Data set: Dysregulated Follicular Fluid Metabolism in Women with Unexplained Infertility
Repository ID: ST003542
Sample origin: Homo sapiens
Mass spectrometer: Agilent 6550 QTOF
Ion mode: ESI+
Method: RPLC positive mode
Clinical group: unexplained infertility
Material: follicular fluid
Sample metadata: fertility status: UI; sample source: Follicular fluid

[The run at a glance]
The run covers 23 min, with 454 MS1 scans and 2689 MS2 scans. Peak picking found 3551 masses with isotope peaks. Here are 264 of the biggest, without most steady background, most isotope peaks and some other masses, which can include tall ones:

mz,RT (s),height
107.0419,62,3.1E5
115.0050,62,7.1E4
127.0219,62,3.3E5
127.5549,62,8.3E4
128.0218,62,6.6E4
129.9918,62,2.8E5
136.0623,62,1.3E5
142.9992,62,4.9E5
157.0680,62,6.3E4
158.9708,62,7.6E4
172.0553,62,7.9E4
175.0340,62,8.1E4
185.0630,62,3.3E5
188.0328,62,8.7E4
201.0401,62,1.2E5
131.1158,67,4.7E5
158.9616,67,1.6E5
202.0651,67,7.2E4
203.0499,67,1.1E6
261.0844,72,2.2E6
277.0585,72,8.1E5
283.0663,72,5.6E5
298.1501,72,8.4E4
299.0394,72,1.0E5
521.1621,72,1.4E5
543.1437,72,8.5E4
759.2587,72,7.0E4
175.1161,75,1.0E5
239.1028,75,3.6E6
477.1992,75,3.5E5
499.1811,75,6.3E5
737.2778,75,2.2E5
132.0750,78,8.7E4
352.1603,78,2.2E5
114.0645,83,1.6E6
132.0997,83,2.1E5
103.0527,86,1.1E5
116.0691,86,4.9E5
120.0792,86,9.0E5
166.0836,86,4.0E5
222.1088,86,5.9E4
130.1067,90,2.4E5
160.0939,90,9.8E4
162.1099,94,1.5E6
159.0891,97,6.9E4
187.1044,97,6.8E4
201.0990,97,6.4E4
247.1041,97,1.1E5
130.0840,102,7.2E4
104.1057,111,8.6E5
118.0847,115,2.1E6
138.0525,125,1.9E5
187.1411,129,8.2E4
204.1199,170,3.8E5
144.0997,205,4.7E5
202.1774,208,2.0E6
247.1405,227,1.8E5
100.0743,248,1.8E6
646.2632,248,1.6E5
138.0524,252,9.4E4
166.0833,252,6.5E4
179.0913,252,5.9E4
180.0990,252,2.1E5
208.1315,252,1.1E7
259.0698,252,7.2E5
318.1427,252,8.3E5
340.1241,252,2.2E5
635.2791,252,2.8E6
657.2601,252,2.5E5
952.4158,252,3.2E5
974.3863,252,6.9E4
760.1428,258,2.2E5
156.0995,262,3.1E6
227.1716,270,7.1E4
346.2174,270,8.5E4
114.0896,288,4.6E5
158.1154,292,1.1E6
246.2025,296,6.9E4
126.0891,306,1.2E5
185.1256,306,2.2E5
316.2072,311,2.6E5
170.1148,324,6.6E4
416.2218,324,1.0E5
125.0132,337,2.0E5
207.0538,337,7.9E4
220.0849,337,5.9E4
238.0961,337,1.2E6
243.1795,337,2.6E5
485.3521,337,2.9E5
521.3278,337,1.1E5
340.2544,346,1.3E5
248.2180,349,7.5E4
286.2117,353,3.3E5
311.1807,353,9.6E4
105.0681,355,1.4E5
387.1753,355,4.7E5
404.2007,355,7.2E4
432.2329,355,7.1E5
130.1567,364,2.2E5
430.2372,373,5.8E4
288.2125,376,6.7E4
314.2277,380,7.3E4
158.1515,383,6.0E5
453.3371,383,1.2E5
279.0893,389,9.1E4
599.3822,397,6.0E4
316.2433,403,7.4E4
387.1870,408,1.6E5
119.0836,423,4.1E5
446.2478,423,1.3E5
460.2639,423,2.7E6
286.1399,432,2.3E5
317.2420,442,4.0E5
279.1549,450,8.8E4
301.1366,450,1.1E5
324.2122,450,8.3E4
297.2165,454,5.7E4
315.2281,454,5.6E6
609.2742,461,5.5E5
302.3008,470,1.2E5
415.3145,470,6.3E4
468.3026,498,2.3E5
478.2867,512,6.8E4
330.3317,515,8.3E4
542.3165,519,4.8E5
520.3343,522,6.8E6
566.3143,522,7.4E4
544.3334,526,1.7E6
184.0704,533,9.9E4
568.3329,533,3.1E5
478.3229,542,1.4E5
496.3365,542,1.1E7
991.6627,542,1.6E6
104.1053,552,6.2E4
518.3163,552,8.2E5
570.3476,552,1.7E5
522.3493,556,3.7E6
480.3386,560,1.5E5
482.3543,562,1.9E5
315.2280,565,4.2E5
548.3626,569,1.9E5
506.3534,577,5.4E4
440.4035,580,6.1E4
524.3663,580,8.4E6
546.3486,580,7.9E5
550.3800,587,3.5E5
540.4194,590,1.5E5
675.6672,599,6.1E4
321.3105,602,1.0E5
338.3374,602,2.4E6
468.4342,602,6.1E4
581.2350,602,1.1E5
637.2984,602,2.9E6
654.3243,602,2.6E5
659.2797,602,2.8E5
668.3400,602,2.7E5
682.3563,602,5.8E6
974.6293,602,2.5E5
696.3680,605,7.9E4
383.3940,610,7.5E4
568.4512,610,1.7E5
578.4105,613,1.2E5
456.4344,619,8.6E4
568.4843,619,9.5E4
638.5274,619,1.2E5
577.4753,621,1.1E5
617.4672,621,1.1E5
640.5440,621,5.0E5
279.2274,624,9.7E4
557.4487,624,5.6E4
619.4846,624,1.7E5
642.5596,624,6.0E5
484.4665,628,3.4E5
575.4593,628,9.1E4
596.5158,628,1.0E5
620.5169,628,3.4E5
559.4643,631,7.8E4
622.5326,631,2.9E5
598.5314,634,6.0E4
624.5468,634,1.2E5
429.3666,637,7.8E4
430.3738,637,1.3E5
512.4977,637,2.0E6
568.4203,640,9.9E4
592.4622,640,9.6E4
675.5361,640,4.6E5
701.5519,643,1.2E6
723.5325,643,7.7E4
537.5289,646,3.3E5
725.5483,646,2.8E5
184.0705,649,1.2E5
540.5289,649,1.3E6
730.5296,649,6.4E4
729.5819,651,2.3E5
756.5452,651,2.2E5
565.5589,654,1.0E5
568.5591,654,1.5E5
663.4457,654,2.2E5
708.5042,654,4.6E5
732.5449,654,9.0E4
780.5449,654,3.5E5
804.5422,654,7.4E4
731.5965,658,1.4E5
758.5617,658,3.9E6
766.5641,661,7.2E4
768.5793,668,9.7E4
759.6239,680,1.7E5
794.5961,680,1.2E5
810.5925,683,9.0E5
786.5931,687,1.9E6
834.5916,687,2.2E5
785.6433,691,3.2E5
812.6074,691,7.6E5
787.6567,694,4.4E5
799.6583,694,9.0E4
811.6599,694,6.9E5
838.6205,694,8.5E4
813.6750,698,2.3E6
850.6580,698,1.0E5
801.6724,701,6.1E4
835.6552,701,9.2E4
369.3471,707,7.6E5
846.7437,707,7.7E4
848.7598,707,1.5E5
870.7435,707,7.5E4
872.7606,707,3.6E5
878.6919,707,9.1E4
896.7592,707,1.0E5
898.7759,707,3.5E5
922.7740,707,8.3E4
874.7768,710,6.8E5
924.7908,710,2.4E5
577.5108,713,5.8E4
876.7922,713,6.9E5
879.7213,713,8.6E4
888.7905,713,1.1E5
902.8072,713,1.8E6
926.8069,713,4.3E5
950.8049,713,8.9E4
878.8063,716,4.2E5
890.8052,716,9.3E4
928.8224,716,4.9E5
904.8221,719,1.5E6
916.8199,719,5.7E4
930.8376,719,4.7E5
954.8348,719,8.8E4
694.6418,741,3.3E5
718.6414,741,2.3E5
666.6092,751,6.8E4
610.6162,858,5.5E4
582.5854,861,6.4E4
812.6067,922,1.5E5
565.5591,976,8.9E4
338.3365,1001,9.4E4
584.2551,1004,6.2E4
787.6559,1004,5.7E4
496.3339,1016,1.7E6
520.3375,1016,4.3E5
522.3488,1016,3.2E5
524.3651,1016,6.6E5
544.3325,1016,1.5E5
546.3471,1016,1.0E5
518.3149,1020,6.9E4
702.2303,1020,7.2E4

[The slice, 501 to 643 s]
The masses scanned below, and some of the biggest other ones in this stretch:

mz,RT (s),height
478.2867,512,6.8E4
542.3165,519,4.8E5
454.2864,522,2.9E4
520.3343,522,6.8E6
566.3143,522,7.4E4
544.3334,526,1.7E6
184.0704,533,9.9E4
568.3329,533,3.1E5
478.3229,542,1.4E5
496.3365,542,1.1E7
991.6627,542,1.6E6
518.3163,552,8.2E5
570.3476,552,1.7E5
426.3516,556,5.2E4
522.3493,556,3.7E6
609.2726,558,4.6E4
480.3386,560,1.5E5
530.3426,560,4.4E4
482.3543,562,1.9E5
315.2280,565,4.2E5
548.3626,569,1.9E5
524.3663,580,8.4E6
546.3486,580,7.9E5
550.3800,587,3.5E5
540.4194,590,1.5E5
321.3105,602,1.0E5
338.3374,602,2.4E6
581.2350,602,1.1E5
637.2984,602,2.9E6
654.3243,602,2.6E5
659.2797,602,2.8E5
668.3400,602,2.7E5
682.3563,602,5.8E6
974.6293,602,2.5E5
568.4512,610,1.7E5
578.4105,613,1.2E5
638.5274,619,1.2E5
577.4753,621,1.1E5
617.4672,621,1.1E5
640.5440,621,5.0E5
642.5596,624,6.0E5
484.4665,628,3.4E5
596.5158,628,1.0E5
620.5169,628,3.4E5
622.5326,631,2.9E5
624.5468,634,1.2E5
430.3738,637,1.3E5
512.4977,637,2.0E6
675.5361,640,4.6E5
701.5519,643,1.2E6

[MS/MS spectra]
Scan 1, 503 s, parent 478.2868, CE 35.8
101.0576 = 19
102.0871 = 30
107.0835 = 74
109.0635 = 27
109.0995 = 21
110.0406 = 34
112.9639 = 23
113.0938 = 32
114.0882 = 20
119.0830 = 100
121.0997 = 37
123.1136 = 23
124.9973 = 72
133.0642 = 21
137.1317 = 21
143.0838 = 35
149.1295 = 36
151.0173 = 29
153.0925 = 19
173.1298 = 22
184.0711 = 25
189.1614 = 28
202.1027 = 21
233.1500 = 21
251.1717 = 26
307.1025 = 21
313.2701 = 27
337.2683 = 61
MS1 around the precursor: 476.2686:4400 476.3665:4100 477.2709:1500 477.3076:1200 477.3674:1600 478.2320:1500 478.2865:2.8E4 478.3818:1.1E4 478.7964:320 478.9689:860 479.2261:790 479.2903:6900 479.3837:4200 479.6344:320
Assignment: Formula only (level 4): ion C23H45NO7P+; adduct uncertain.
Peak formulas, by exact mass: 313.2701 C19H37O3+ | 189.1614 C14H21+ | 184.0711 C5H15NO4P+ | 143.0838 C11H11+ | 137.1317 C10H17+ | 133.0642 C9H9O+ | 121.0997 C9H13+ | 109.0995 C8H13+ | 109.0635 C7H9O+

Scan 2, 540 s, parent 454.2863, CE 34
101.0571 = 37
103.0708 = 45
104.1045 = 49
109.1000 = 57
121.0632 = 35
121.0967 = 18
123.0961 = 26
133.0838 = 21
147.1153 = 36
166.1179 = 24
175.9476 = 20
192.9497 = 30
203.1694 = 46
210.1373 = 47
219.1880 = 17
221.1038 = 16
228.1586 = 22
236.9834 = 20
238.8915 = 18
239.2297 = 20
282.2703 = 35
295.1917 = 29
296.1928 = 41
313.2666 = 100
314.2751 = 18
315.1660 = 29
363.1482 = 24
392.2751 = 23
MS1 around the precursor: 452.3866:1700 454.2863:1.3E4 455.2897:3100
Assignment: Losses from the precursor: C2H8NO4P to 313.2666. Low-mass fragments fit 147.1153 C11H15+, 109.1000 C8H13+.

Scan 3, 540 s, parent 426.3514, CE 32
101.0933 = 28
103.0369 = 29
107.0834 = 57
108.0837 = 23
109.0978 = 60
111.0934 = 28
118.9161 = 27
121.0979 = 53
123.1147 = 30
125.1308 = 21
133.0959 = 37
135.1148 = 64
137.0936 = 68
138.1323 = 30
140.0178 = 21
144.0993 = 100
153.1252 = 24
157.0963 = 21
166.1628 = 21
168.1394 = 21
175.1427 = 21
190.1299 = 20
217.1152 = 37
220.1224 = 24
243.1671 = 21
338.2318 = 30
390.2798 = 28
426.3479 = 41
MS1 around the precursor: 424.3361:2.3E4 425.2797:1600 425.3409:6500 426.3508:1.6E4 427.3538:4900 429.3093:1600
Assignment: Low-mass fragments fit 135.1148 C10H15+, 133.0959 C5H13N2O2+, 125.1308 C9H17+.

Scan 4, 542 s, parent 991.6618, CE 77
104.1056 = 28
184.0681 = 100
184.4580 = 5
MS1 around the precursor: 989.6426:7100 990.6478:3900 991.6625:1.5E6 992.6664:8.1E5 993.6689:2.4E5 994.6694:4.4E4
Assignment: Likely the lipid LPC 16:0 (C24H50NO7P, [2M+H]+). Another ion of the same compound would help confirm this. (p = 0.70).
Peak formulas, by exact mass: 104.1056 C5H14NO+

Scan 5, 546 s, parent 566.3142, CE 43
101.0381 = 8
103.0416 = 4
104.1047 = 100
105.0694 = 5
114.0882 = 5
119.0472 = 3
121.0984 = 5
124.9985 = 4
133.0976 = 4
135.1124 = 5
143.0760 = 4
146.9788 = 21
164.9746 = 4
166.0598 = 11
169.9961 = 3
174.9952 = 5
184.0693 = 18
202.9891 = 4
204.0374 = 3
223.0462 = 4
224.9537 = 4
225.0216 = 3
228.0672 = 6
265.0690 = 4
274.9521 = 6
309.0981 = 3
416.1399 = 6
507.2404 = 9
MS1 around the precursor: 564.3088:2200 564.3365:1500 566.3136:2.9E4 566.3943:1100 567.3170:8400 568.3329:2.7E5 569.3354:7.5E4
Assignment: Tentative composition C28H50NNaO7P+. Another ion of the same compound would help confirm this. Some main peaks are unassigned, so the spectrum may be mixed.

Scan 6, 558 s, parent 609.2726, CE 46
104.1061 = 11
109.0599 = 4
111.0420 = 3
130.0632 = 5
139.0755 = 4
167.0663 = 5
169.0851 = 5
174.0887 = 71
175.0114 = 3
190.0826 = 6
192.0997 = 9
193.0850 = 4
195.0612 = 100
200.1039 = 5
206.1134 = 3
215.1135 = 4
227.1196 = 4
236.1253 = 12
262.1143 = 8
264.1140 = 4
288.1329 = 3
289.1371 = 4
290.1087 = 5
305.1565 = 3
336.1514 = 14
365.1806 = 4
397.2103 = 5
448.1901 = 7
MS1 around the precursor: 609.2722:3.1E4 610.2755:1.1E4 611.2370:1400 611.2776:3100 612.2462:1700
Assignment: Composition C33H41N2O9+; not identified further.

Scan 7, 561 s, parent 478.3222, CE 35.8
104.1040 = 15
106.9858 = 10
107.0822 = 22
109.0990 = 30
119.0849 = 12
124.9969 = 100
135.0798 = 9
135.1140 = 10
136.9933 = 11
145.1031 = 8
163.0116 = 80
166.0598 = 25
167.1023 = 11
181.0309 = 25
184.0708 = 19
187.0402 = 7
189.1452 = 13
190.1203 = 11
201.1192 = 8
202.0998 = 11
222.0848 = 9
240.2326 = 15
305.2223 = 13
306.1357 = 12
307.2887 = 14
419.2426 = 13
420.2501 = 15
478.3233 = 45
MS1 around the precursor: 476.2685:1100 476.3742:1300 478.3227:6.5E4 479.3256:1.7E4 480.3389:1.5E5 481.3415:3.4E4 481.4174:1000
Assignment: Low-mass fragments fit 135.0798 C9H11O+, 119.0849 C9H11+.

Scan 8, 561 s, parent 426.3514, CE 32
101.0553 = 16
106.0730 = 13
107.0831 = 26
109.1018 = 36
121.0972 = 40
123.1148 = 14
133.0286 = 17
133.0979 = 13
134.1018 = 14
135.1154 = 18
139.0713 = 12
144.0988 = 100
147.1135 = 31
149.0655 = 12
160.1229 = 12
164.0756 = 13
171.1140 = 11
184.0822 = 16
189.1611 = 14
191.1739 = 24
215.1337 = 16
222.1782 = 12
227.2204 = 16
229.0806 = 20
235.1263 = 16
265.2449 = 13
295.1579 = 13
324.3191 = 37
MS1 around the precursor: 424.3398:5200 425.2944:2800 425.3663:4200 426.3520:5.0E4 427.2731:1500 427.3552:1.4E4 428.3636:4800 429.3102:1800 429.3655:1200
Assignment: Low-mass fragments fit 135.1154 C10H15+.

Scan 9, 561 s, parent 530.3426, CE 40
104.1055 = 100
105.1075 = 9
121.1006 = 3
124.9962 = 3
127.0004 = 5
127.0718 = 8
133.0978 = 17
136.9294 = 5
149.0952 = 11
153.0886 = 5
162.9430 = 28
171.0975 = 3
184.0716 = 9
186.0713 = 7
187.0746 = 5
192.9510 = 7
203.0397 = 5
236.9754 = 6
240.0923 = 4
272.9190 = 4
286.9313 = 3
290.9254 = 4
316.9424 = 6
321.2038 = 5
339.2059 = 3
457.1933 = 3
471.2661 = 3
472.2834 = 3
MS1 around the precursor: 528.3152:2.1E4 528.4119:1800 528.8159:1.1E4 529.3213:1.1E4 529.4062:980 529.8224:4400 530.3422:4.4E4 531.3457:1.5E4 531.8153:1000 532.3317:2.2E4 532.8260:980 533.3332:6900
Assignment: Low-mass fragments fit 149.0952 C10H13O+, 104.1055 C5H14NO+. Commonly read as 104.1055 (choline), though other structures fit.

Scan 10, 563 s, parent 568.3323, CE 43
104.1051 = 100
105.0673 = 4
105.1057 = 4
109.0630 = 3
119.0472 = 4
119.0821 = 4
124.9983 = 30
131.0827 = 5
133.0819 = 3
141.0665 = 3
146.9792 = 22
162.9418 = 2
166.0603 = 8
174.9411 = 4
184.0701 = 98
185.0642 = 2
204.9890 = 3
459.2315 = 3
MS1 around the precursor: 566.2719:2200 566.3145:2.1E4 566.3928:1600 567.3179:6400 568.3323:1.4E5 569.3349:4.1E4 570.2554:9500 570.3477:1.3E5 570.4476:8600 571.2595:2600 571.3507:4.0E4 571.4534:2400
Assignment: Composition C30H51NO7P+; not identified further. This scan alone may not settle the call.

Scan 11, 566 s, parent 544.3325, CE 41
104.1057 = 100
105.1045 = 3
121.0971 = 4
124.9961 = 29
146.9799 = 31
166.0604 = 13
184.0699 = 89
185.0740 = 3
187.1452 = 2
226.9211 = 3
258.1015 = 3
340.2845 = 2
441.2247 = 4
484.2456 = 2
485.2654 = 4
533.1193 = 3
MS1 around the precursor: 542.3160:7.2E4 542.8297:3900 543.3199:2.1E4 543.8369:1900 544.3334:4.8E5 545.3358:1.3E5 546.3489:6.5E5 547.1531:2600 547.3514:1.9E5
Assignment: Likely the lipid LPC 18:1 (C26H52NO7P, [M+Na]+). Another ion of the same compound would help confirm this. (p = 0.84).
Peak formulas, by exact mass: 146.9799 C2H5NaO4P+ | 104.1057 C5H14NO+

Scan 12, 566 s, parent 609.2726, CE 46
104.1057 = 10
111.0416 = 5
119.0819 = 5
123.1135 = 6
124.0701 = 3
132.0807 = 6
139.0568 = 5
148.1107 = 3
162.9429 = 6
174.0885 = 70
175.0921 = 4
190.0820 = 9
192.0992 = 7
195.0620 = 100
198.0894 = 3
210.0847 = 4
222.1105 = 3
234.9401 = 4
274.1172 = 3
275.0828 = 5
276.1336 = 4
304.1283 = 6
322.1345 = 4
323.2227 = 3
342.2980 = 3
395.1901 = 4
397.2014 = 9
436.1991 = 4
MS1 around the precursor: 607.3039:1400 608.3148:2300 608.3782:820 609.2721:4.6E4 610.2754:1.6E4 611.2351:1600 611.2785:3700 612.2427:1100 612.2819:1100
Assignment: Composition C33H41N2O9+; not identified further. This scan alone may not settle the call.

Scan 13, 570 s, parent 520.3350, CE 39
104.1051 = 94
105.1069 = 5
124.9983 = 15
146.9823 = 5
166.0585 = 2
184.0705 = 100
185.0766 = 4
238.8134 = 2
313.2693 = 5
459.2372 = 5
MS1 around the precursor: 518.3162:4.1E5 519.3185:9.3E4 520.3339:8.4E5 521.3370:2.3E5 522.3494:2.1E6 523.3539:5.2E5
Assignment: Ion C26H51NO7P+, likely [M+H]+ of C26H50NO7P; structure open. (p = 0.80). Likely class: Glycerophospholipids. This scan alone may not settle the call.
Peak formulas, by exact mass: 313.2693 C19H37O3+ | 146.9823 C4H4O4P+ | 124.9983 C2H6O4P+ | 104.1051 C5H14NO+

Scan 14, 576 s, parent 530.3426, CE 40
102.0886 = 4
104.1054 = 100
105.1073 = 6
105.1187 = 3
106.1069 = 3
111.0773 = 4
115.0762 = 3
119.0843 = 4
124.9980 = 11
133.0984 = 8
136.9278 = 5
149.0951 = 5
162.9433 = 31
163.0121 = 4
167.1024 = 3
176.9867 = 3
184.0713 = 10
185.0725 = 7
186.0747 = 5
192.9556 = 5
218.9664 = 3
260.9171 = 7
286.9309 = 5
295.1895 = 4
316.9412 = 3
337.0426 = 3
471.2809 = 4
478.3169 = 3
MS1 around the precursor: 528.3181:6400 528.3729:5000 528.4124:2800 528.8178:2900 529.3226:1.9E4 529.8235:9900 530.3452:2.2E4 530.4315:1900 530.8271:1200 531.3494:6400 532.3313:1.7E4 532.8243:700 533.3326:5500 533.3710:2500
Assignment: Low-mass fragments fit 149.0951 C10H13O+, 104.1054 C5H14NO+. Commonly read as 104.1054 (choline), though other structures fit.

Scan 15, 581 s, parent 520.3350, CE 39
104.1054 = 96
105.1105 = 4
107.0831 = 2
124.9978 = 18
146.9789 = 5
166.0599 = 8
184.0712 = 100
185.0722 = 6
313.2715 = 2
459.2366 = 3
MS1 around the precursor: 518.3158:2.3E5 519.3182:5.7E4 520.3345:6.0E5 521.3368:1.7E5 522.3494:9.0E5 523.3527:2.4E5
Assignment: Ion C26H51NO7P+, likely [M+H]+ of C26H50NO7P; structure open. (p = 0.96). Likely class: Glycerophospholipids.
Peak formulas, by exact mass: 184.0712 C5H15NO4P+ | 124.9978 C2H6O4P+ | 104.1054 C5H14NO+

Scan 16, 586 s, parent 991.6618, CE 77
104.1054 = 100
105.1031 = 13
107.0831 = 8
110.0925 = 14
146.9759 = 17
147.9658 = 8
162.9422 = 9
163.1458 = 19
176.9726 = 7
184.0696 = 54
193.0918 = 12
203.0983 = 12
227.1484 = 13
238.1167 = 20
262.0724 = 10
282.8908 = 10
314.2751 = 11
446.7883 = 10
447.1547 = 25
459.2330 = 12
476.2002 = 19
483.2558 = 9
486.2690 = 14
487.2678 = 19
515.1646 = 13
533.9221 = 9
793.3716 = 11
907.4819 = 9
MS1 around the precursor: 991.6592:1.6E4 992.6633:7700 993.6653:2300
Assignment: Likely the lipid LPC 16:0 (C24H50NO7P, [2M+H]+). Another ion of the same compound would help confirm this. (p = 0.76).
Peak formulas, by exact mass: 486.2690 C21H46NO7P2+ | 262.0724 C10H18NO3P2+ | 238.1167 C13H18O4+• | 162.9422 C3O6P+ | 104.1054 C5H14NO+

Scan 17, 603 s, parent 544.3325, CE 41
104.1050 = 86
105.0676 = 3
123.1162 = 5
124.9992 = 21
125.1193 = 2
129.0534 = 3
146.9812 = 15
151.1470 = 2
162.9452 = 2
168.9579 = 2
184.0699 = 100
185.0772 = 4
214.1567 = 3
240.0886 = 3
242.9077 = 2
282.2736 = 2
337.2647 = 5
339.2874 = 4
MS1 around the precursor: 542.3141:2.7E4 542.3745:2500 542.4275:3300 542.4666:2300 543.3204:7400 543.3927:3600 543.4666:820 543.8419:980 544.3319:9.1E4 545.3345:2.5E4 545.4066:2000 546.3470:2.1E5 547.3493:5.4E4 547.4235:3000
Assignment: Composition C26H52NNaO7P+; not identified further. (p = 0.95). Likely class: Glycerophospholipids. Another ion of the same compound would help confirm this.
Peak formulas, by exact mass: 146.9812 C2H5NaO4P+ | 123.1162 C9H15+

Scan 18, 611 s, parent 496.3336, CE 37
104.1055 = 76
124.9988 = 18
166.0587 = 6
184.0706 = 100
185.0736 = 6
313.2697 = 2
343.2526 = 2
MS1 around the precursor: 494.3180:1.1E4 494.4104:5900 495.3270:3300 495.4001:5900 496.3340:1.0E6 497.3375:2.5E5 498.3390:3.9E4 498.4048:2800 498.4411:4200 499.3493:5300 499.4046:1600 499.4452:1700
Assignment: This mass peaks at the same time as that of scan 4, and together they fit one molecule, C24H50NO7P, as [2M+H]+ there and [M+H]+ here. LPC 16:0, C24H50NO7P, [M+H]+; lysophosphatidylcholine by its class-specific fragments. Branching and the place of the chain on the backbone are not determined.
Peak formulas, by exact mass: 124.9988 C2H6O4P+ | 104.1055 C5H14NO+

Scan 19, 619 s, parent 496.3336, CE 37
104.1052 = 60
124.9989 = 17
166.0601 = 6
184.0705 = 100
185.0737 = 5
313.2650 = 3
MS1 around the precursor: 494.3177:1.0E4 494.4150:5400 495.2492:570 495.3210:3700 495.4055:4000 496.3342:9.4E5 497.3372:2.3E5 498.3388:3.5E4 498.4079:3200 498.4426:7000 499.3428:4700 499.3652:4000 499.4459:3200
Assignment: This mass peaks at the same time as that of scan 4, and the two masses fit one molecule, C24H50NO7P, as [2M+H]+ there and [M+H]+ here. [M+H]+ of LPC 16:0, C24H50NO7P (rule-based lipid annotation). The spectrum gives chain length, not branching or attachment site.
Peak formulas, by exact mass: 124.9989 C2H6O4P+ | 104.1052 C5H14NO+

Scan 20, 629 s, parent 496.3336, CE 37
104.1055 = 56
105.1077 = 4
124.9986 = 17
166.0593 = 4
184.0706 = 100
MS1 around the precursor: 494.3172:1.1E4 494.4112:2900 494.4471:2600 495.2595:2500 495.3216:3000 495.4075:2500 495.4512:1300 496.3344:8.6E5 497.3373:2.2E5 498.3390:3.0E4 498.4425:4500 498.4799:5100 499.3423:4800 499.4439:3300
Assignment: This mass peaks at the same time as that of scan 4, and together they fit one molecule, C24H50NO7P, as [2M+H]+ there and [M+H]+ here. Fragments are those of a lysophosphatidylcholine. Mass fits LPC 16:0, C24H50NO7P, as [M+H]+.
Peak formulas, by exact mass: 124.9986 C2H6O4P+ | 104.1055 C5H14NO+

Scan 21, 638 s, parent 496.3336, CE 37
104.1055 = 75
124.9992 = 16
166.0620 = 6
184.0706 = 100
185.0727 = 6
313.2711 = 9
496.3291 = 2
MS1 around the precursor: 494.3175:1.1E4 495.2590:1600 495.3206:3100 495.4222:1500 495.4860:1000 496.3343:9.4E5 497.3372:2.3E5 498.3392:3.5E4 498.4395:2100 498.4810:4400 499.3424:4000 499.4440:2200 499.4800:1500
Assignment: This mass peaks at the same time as that of scan 4, and the two masses fit one molecule, C24H50NO7P, as [2M+H]+ there and [M+H]+ here. lysophosphatidylcholine; LPC 16:0; C24H50NO7P; [M+H]+. Branching and the place of the chain on the backbone are not determined.
Peak formulas, by exact mass: 313.2711 C19H37O3+ | 166.0620 C5H13NO3P+ | 124.9992 C2H6O4P+ | 104.1055 C5H14NO+

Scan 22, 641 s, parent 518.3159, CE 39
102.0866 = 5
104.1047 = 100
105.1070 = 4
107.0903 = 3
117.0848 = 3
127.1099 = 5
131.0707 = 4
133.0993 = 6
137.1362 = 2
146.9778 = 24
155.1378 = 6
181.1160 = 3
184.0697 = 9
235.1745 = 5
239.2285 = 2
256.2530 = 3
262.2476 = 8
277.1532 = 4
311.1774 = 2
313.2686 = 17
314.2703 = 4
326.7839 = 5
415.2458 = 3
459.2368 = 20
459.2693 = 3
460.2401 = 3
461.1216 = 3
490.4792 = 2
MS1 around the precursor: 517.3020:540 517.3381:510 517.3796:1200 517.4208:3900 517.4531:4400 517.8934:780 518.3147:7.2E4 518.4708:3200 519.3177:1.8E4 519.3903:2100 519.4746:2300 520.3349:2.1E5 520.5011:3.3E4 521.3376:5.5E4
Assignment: Tentative composition C24H50NNaO7P+. This scan alone may not settle the call. Some main peaks are unassigned, so the spectrum may be mixed.

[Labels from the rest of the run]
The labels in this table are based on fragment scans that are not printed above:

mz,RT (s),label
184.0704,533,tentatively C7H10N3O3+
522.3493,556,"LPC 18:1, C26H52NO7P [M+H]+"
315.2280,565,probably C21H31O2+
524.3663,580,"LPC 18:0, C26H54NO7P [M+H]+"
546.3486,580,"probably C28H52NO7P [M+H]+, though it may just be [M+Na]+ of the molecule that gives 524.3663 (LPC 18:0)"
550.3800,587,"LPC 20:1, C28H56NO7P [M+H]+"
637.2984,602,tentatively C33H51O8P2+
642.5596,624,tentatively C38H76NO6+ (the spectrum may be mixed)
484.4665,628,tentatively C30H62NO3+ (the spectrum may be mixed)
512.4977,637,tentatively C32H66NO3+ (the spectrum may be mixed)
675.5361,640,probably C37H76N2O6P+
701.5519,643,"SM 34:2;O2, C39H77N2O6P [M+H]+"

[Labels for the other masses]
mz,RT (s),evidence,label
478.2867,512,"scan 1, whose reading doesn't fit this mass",not assigned
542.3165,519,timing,probably [M+Na]+ of the molecule that gives 520.3343 (C26H50NO7P)
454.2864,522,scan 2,not assigned
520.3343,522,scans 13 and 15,probably C26H50NO7P [M+H]+
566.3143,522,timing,probably [M+2Na-H]+ of the molecule that gives 544.3334 (likely LPC 18:1)
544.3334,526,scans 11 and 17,"likely LPC 18:1, C26H52NO7P [M+Na]+"
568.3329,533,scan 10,probably C30H51NO7P+
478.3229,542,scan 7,not assigned
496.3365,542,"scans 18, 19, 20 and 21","LPC 16:0, C24H50NO7P [M+H]+"
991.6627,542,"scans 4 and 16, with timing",probably [2M+H]+ of the molecule that gives 496.3365 (LPC 16:0)
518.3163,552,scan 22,tentatively C24H50NNaO7P+ (the spectrum may be mixed)
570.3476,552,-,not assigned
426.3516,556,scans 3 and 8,not assigned
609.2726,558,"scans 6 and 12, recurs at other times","probably C33H41N2O9+ (perhaps background, or a peak's tail)"
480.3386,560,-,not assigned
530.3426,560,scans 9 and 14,not assigned
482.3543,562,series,"probably a PEG-type polymer or detergent, one of a series 44.026 Da apart in neutral mass"
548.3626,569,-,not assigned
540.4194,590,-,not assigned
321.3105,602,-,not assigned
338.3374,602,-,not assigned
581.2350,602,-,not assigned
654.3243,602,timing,probably [M+NH4]+ of the molecule that gives 637.2984 (tentatively C33H50O8P2)
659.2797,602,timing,probably [M+Na]+ of the molecule that gives 637.2984 (tentatively C33H50O8P2)
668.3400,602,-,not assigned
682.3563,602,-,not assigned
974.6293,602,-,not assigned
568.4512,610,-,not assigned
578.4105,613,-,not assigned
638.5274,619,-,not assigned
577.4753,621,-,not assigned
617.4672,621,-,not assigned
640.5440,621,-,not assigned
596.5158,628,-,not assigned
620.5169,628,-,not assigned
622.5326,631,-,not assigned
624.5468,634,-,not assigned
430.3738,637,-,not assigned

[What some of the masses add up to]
- At 522 s, 2 masses probably come from one molecule, C26H50NO7P: 520.3343 [M+H]+ and 542.3165 [M+Na]+.
- At 526 s, 2 masses probably come from one molecule, likely LPC 18:1 (C26H52NO7P): 544.3334 [M+Na]+ and 566.3143 [M+2Na-H]+.
- At 542 s, 2 masses probably come from one molecule, LPC 16:0 (C24H50NO7P): 496.3365 [M+H]+ and 991.6627 [2M+H]+.
- At 602 s, 3 masses probably come from one molecule, C33H50O8P2: 637.2984 [M+H]+, 659.2797 [M+Na]+ and 654.3243 [M+NH4]+.